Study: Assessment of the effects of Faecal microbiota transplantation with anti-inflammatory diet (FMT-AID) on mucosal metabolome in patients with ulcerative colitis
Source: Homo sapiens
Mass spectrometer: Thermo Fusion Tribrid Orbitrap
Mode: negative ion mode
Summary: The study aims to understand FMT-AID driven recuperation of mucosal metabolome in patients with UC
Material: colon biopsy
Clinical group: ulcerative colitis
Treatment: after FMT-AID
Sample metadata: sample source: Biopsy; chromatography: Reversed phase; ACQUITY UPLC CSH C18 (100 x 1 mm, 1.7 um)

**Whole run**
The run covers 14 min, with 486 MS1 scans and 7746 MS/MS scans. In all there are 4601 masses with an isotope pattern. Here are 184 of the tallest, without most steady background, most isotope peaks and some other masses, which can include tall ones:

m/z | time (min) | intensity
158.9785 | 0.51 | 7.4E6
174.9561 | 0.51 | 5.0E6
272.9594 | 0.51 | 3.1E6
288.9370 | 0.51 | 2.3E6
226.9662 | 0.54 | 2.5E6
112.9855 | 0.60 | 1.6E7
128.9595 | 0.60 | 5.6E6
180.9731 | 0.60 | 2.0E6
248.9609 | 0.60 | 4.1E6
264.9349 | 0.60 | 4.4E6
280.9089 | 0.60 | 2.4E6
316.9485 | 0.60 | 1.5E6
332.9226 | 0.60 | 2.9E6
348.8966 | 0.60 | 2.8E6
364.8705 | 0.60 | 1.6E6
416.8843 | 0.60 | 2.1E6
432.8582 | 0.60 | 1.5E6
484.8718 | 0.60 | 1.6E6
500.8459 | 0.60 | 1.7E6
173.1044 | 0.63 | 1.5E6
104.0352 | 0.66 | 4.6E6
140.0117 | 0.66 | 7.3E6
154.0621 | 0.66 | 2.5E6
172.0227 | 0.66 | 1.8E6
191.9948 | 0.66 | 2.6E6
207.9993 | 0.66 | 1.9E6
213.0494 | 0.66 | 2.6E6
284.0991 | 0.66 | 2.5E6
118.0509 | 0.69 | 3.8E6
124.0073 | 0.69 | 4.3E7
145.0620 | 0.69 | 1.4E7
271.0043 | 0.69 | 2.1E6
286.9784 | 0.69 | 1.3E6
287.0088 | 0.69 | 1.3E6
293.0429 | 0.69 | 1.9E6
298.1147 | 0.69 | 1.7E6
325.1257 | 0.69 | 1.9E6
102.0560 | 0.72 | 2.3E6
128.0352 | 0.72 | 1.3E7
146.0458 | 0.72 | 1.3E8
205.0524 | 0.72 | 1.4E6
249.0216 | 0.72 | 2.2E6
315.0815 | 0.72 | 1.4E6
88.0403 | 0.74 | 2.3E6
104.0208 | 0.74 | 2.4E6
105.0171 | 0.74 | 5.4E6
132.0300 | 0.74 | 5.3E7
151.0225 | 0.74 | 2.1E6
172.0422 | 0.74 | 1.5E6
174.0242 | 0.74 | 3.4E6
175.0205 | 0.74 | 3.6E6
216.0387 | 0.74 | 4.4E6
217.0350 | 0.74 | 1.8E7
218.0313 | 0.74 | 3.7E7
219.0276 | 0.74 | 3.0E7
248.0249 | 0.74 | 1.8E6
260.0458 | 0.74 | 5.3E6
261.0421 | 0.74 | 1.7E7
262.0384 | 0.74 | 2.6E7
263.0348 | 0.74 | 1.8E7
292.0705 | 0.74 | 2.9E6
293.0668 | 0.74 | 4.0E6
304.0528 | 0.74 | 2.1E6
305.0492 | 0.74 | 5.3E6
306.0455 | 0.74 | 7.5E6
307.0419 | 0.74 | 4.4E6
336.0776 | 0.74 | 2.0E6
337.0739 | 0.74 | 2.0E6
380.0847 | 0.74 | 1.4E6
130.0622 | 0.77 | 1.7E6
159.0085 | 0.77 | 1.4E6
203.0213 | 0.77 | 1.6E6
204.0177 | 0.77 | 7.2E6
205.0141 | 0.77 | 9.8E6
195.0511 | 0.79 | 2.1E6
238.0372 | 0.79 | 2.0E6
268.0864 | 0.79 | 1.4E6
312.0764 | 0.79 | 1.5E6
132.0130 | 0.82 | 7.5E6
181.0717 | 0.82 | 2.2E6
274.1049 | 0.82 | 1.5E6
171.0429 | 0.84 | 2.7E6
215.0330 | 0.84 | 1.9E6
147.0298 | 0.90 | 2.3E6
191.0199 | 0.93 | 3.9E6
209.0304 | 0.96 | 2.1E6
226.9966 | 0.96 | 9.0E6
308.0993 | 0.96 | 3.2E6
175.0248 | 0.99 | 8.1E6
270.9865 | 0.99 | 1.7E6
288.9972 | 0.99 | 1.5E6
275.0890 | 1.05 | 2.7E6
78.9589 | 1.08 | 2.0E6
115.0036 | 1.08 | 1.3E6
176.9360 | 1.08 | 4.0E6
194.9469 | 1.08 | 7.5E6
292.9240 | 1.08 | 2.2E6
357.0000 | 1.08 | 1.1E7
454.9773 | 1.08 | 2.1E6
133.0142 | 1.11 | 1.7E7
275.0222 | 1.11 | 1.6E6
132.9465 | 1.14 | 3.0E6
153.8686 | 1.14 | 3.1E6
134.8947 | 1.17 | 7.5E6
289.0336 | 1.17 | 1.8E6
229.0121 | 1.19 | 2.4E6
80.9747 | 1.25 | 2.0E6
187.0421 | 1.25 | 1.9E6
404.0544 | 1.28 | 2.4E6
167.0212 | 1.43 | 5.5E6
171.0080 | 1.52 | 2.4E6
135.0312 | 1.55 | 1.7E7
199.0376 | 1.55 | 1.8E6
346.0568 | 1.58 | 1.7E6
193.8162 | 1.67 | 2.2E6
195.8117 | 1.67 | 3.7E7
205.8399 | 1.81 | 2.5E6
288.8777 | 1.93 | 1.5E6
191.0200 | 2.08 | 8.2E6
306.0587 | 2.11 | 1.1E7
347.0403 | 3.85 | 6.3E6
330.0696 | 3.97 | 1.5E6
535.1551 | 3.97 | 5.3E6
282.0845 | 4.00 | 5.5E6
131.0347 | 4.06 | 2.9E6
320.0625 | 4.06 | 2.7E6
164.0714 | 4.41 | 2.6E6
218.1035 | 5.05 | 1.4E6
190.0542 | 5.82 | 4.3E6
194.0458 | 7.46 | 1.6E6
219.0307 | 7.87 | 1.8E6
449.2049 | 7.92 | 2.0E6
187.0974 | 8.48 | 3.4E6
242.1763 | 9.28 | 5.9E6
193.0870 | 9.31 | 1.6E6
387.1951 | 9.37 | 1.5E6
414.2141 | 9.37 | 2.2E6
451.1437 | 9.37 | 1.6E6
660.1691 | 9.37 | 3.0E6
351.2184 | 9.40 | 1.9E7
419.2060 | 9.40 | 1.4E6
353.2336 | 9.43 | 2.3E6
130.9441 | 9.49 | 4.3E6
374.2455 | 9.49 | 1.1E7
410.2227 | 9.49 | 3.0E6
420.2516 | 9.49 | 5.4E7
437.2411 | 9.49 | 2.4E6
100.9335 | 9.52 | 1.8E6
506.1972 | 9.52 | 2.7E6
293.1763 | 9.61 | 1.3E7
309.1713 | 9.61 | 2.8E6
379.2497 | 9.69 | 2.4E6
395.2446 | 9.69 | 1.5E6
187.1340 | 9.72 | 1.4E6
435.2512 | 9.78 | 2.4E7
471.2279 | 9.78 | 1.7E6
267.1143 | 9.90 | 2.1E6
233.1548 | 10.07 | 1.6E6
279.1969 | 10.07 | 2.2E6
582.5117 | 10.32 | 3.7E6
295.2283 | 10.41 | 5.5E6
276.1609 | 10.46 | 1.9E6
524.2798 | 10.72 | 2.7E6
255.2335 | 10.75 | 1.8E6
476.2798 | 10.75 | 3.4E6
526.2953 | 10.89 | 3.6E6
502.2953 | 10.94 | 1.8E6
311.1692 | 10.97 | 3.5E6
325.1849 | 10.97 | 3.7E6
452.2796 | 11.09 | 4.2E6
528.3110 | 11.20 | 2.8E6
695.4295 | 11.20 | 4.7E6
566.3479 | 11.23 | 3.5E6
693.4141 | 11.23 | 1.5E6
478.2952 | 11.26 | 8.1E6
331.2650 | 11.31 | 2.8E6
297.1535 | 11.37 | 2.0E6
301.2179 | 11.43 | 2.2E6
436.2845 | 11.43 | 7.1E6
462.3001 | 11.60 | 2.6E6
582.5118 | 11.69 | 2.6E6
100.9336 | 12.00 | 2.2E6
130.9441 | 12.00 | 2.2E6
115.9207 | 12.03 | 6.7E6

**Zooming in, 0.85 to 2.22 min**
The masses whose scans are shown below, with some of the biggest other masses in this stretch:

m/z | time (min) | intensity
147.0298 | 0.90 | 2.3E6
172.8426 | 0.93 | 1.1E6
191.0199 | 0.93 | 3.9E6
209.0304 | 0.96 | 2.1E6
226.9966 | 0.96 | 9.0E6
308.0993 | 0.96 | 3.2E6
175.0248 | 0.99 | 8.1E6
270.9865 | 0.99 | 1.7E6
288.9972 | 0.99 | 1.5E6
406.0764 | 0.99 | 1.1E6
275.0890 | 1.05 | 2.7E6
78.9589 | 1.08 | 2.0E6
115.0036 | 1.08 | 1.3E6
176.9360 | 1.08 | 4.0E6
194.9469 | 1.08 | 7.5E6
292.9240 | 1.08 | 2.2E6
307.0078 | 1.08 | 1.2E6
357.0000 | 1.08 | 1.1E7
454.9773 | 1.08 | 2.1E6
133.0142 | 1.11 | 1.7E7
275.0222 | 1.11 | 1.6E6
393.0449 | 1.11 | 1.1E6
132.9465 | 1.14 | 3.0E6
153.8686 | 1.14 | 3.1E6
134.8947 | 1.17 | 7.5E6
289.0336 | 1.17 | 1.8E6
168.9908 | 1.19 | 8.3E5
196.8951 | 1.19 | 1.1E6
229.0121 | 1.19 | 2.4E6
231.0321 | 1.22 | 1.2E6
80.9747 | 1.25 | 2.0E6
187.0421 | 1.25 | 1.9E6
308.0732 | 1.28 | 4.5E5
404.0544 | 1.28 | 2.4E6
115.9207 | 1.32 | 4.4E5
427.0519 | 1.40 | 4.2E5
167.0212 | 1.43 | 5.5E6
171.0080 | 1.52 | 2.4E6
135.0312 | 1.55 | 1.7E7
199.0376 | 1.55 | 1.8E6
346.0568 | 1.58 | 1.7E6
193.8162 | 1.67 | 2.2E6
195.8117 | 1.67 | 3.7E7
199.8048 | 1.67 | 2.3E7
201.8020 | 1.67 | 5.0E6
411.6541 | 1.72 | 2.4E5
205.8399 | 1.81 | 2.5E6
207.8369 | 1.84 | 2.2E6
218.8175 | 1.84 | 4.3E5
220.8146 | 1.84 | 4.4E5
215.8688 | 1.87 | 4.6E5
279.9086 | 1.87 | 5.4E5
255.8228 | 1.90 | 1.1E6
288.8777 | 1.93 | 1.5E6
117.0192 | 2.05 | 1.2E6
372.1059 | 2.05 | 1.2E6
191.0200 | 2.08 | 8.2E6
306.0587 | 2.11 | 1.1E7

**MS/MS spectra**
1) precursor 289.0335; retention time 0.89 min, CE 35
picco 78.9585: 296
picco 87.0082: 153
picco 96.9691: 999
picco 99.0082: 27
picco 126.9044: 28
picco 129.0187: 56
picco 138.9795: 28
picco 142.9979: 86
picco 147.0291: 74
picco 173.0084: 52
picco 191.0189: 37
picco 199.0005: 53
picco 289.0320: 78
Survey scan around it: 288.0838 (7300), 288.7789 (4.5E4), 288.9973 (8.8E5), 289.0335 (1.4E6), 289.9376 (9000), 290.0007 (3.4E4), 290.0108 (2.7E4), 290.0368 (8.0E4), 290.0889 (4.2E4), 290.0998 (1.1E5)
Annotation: [M-H]- of C7H15O10P; best candidate, uncertain: Sedoheptulose 7-phosphate, O=C(CO)C(O)C(O)C(O)C(O)COP(=O)(O)O.
Chance of each structure for C7H15O10P [M-H]-:
Sedoheptulose 7-phosphate, O=C(CO)C(O)C(O)C(O)C(O)COP(=O)(O)O (55%)
O=P(O)(O)OCC1OC(O)(CO)C(O)C(O)C1O (5%)
none of these (40%)
Peak formulas, by exact mass:
78.9585 O3P-
87.0082 C3H3O3-
96.9691 H2O4P- (C7H12O6 lost)
129.0187 C5H5O4-
142.9979 C5H3O5-
147.0291 C5H7O5- (C2H7O5P lost)
173.0084 C6H5O6-
199.0005 C4H8O7P- (C3H6O3 lost)
289.0320 C7H14O10P- precursor

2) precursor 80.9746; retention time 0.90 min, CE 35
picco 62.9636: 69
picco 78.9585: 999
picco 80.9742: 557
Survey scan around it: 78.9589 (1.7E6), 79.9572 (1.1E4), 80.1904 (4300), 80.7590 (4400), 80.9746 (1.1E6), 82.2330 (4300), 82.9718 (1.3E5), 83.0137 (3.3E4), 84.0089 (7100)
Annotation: Ion formula H2O3P-; adduct and structure open. Possibly formed in the source.

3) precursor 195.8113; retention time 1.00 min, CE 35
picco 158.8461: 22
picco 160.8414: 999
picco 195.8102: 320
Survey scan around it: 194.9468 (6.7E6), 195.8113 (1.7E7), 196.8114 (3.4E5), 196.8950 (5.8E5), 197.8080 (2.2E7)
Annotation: Likely inorganic or metal-containing ion.

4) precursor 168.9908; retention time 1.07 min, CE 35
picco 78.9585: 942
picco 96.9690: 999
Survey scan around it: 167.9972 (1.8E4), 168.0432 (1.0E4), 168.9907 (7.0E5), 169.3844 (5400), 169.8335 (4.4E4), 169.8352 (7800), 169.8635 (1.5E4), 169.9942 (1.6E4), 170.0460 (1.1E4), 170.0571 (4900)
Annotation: [M-H]- of C3H7O6P; best candidate, uncertain: Glyceraldehyde 3-phosphate, O=CC(O)COP(=O)(O)O.
Chance of each structure for C3H7O6P [M-H]-:
Glyceraldehyde 3-phosphate, O=CC(O)COP(=O)(O)O (61%)
none of these (39%)
Peak formulas, by exact mass:
78.9585 O3P- (C3H6O3 lost)
96.9690 H2O4P- (C3H4O2 lost)

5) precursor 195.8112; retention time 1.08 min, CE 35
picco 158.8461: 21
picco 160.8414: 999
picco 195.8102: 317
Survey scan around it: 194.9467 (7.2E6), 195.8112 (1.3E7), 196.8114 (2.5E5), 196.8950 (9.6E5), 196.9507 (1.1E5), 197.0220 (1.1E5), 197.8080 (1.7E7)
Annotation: Likely inorganic or metal-containing ion.

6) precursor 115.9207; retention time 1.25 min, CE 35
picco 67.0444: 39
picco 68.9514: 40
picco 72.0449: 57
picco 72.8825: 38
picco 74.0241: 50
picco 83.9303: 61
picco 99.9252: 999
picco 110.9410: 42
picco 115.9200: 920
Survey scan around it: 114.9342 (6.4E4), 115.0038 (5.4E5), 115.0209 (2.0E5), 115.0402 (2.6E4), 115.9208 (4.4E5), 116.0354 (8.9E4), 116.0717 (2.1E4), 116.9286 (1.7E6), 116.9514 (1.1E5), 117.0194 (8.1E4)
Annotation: Formula: undetermined. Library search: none.

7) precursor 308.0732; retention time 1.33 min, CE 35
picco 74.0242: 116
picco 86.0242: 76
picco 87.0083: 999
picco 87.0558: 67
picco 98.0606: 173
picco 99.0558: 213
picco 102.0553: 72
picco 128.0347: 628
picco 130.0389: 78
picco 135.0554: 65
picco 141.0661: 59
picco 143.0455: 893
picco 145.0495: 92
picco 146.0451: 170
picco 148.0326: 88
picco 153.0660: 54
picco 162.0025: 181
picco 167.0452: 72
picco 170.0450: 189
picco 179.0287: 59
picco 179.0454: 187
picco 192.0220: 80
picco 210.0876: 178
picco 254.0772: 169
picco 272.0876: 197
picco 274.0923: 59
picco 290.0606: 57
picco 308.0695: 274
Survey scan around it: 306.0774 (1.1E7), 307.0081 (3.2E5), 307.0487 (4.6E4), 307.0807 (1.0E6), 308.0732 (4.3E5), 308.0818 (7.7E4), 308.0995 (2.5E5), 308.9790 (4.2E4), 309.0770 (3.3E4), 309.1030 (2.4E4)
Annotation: Candidate ion formulas, none certain: C9H14N3O9-, score 0.54. The first would be C9H15N3O9 as [M-H]-. If C9H14N3O9-: assigned ions: 290.0606 C9H12N3O8-, 179.0454 C8H7N2O3-, 170.0450 C7H8NO4-, 167.0452 C7H7N2O3-, 153.0660 C7H9N2O2-, 146.0451 C5H8NO4-, 143.0455 C5H7N2O3-, 141.0661 C6H9N2O2-, 135.0554 C7H7N2O-, 128.0347 C5H6NO3-, 102.0553 C4H8NO2-, 99.0558 C4H7N2O-, 98.0606 C5H8NO-, 87.0558 C3H7N2O-, 87.0083 C3H3O3-, 86.0242 C3H4NO2-, 74.0242 C2H4NO2-. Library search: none.

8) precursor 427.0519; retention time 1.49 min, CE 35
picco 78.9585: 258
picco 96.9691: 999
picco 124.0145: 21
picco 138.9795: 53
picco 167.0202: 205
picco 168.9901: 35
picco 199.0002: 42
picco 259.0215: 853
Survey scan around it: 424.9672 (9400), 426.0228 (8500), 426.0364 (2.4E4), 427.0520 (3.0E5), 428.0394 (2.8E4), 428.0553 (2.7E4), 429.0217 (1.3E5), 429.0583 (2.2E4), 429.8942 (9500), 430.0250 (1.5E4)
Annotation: Candidate ion formulas, none certain: C11H16N4O12P-, score 0.50; C12H20N4O7PS2-, score 0.36. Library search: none.

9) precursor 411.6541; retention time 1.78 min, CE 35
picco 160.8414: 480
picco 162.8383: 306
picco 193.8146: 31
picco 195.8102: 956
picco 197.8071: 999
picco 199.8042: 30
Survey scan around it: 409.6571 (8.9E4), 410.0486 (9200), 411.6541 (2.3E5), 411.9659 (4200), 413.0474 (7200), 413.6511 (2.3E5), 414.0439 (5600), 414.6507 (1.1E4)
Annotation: Likely inorganic or metal-containing ion.

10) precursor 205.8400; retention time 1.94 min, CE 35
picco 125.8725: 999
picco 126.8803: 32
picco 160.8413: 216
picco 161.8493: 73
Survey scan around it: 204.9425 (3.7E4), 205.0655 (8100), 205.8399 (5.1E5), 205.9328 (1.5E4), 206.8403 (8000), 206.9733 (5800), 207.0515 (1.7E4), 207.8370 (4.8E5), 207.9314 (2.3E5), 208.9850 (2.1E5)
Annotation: Likely inorganic or metal-containing ion.

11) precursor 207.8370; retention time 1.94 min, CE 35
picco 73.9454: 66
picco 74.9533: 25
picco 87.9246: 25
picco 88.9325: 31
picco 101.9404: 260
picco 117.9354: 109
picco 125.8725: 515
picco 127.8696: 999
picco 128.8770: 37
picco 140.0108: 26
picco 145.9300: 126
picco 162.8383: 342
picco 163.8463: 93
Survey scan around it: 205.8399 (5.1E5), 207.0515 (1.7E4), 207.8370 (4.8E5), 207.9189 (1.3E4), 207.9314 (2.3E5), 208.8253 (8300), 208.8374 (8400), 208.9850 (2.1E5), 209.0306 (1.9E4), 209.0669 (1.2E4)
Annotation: Likely inorganic or metal-containing ion.

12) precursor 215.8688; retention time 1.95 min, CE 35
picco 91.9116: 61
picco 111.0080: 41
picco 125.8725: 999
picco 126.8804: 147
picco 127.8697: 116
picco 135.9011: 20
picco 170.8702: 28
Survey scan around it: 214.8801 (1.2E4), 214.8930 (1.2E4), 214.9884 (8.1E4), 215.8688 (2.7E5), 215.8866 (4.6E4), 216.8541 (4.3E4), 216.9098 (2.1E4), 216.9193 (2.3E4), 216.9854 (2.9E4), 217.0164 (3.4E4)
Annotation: Likely inorganic or metal-containing ion.

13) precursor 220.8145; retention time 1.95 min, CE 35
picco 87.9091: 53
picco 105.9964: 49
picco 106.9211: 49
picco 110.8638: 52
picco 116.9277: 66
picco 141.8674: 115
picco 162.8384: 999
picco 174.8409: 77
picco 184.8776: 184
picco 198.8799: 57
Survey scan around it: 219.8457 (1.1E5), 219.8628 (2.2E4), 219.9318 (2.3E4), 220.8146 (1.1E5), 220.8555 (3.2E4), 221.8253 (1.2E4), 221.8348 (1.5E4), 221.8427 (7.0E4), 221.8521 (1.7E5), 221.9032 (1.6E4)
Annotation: Likely inorganic or metal-containing ion.

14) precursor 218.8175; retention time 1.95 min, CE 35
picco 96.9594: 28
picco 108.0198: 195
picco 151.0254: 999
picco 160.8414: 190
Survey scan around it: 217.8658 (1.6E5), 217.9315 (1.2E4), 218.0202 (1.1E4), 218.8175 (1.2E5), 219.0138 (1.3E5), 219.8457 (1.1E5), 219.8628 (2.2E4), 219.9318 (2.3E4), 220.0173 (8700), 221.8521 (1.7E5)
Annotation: Likely inorganic or metal-containing ion. A better scan would help confirm this. The spectrum may be mixed.

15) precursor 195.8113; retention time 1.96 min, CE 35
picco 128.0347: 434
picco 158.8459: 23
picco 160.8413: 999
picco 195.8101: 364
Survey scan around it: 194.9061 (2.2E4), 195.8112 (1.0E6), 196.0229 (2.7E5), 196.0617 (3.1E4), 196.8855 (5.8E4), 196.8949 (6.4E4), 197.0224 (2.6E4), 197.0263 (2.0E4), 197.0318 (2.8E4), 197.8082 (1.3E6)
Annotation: Likely inorganic or metal-containing ion.

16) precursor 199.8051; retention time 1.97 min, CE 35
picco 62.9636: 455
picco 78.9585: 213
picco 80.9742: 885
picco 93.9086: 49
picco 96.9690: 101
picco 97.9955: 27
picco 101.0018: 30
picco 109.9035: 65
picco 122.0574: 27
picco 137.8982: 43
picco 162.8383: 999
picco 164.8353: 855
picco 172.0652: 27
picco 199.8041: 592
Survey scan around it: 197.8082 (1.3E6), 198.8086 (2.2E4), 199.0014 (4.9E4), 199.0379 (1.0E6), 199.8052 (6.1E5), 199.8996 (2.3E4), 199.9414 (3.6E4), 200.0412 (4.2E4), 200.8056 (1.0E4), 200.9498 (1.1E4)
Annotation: Likely inorganic or metal-containing ion.

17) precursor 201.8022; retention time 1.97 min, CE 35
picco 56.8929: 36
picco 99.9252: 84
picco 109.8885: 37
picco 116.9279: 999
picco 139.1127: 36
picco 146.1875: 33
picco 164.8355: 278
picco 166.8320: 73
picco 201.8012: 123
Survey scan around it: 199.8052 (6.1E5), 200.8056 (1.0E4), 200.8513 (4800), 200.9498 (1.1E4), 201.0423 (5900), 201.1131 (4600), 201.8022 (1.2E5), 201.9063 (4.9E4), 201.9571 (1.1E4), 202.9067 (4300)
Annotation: Likely inorganic or metal-containing ion.

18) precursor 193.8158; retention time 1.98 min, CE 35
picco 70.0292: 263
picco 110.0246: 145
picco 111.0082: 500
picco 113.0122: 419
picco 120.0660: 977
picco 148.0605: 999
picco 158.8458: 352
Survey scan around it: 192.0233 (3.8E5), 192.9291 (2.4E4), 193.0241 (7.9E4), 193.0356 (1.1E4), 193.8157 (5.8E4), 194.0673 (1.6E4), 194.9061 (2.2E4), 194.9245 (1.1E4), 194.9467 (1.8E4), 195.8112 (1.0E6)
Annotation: Likely inorganic or metal-containing ion. A better scan would help confirm this.

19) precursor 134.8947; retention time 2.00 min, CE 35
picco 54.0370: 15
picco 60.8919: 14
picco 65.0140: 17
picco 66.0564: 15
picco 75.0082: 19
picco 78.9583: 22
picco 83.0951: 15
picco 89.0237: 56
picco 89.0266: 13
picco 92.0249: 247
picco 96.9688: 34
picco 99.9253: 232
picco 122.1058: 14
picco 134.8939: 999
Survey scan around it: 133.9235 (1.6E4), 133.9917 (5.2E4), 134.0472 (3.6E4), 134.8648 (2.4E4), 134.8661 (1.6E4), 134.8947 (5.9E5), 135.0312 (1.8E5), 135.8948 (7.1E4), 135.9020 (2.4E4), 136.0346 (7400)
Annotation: Formula: undetermined. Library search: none.

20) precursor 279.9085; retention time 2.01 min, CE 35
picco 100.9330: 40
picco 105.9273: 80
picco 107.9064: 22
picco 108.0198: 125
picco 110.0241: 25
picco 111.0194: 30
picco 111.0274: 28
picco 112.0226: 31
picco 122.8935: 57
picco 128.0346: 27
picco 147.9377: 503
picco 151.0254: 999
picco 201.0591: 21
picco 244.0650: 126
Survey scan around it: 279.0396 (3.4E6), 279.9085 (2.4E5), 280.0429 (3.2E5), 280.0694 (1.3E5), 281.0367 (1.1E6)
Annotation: Likely inorganic or metal-containing ion. A better scan would help confirm this. The spectrum may be mixed.

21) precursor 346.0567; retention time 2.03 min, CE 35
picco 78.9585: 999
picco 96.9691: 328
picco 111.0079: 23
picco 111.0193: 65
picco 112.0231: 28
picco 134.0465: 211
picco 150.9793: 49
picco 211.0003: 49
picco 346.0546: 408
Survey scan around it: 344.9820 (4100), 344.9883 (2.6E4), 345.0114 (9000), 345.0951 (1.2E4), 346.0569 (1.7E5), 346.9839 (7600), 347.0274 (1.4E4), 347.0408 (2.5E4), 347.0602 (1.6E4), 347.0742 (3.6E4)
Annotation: Neutral formula C10H14N5O7P ([M-H]-); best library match adenosine 5'-monophosphate, SMILES Nc1ncnc2c1ncn2C1OC(COP(=O)(O)O)C(O)C1O. Could also be 3'-AMP (Nc1ncnc2c1ncn2C1OC(CO)C(OP(=O)(O)O)C1O).
Peak formulas, by exact mass:
78.9585 O3P-
96.9691 H2O4P-
134.0465 C5H4N5-
150.9793 C3H4O5P- (C7H9N5O2 lost)
211.0003 C5H8O7P- (C5H5N5 lost)
346.0546 C10H13N5O7P- precursor

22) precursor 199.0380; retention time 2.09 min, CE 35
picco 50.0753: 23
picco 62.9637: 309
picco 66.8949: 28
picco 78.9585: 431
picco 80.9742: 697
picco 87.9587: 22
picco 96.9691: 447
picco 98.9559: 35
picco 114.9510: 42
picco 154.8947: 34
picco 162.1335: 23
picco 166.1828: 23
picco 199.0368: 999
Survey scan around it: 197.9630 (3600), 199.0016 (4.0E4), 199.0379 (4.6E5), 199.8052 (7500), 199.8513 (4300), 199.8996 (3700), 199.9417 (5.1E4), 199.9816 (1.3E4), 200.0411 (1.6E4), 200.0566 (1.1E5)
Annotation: C5H12O6P-; most likely C5H13O6P as [M-H]-. No structure assigned.
Chance of each structure for C5H13O6P [M-H]-:
[(2R,3S)-2,3,4-trihydroxypentyl] dihydrogen phosphite, CC(O)C(O)C(O)COP(O)O (10%)
OCC(CO)(CO)COP(O)O (4%)
none of these (86%)
Peak formulas, by exact mass:
78.9585 O3P- (C5H12O3 lost)
80.9742 H2O3P- (C5H10O3 lost)
96.9691 H2O4P- (C5H10O2 lost)
199.0368 C5H12O6P- precursor

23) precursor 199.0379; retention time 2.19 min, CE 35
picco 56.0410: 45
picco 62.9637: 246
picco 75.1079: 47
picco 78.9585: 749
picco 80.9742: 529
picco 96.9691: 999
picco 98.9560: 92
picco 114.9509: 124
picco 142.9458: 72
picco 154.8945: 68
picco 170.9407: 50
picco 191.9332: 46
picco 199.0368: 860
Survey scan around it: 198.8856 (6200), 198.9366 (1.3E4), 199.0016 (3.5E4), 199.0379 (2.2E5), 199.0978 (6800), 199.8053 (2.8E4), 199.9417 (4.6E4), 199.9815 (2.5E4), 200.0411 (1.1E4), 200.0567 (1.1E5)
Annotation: C5H12O6P-; most likely C5H13O6P as [M-H]-. No structure assigned.
Chance of each structure for C5H13O6P [M-H]-:
[(2R,3S)-2,3,4-trihydroxypentyl] dihydrogen phosphite, CC(O)C(O)C(O)COP(O)O (10%)
OCC(CO)(CO)COP(O)O (4%)
none of these (86%)
Peak formulas, by exact mass:
78.9585 O3P- (C5H12O3 lost)
80.9742 H2O3P- (C5H10O3 lost)
96.9691 H2O4P- (C5H10O2 lost)
199.0368 C5H12O6P- precursor

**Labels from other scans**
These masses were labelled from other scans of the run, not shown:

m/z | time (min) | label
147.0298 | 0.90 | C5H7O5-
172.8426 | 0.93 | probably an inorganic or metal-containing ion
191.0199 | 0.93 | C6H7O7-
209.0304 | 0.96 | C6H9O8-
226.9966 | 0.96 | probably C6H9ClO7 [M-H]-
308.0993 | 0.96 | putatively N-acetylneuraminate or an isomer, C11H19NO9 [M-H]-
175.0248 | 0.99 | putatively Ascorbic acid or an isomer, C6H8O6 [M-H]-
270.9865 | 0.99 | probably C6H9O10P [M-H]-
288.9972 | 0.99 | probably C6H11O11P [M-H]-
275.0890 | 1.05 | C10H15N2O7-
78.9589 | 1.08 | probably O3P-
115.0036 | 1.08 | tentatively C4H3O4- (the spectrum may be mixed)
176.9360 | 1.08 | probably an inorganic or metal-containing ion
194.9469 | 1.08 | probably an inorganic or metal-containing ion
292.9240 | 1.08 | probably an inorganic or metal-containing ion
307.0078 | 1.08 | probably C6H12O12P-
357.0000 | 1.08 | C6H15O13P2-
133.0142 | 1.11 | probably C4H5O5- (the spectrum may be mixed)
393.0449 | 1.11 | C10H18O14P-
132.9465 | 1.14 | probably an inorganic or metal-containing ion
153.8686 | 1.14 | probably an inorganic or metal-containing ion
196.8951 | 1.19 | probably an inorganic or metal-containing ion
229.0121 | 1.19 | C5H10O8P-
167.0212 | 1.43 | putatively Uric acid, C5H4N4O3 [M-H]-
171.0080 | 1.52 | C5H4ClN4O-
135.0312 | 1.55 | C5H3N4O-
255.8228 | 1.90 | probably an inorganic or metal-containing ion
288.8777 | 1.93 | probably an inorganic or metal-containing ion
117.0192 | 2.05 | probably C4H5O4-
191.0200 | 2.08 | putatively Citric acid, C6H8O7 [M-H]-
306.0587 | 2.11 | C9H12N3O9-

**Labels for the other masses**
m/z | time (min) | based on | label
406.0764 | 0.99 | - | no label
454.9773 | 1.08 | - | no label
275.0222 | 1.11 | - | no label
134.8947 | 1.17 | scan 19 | no label
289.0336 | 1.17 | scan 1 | tentatively Sedoheptulose 7-phosphate, C7H15O10P [M-H]-
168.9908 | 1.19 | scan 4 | tentatively Glyceraldehyde 3-phosphate, C3H7O6P [M-H]-
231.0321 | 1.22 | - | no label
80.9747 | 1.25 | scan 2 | probably H2O3P-
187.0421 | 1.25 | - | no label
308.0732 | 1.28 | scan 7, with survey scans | probably an isotope peak of 306.0774
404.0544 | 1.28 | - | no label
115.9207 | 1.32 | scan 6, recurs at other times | no label (perhaps background, or a peak's tail)
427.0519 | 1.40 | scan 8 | no label
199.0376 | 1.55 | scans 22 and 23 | probably C5H13O6P [M-H]-
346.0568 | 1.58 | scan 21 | putatively adenosine 5'-monophosphate or an isomer, C10H14N5O7P [M-H]-
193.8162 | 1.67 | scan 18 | probably an inorganic or metal-containing ion
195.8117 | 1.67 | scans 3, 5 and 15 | probably an inorganic or metal-containing ion
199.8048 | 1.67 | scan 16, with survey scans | probably an isotope peak of 197.8081
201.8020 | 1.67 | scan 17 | probably an inorganic or metal-containing ion
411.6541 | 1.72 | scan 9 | probably an inorganic or metal-containing ion
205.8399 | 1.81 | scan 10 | probably an inorganic or metal-containing ion
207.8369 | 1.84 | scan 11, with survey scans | probably an isotope peak of 205.8399
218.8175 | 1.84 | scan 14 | probably an inorganic or metal-containing ion
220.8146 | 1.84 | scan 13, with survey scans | probably an isotope peak of 218.8175
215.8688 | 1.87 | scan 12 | probably an inorganic or metal-containing ion
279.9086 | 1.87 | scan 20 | probably an inorganic or metal-containing ion
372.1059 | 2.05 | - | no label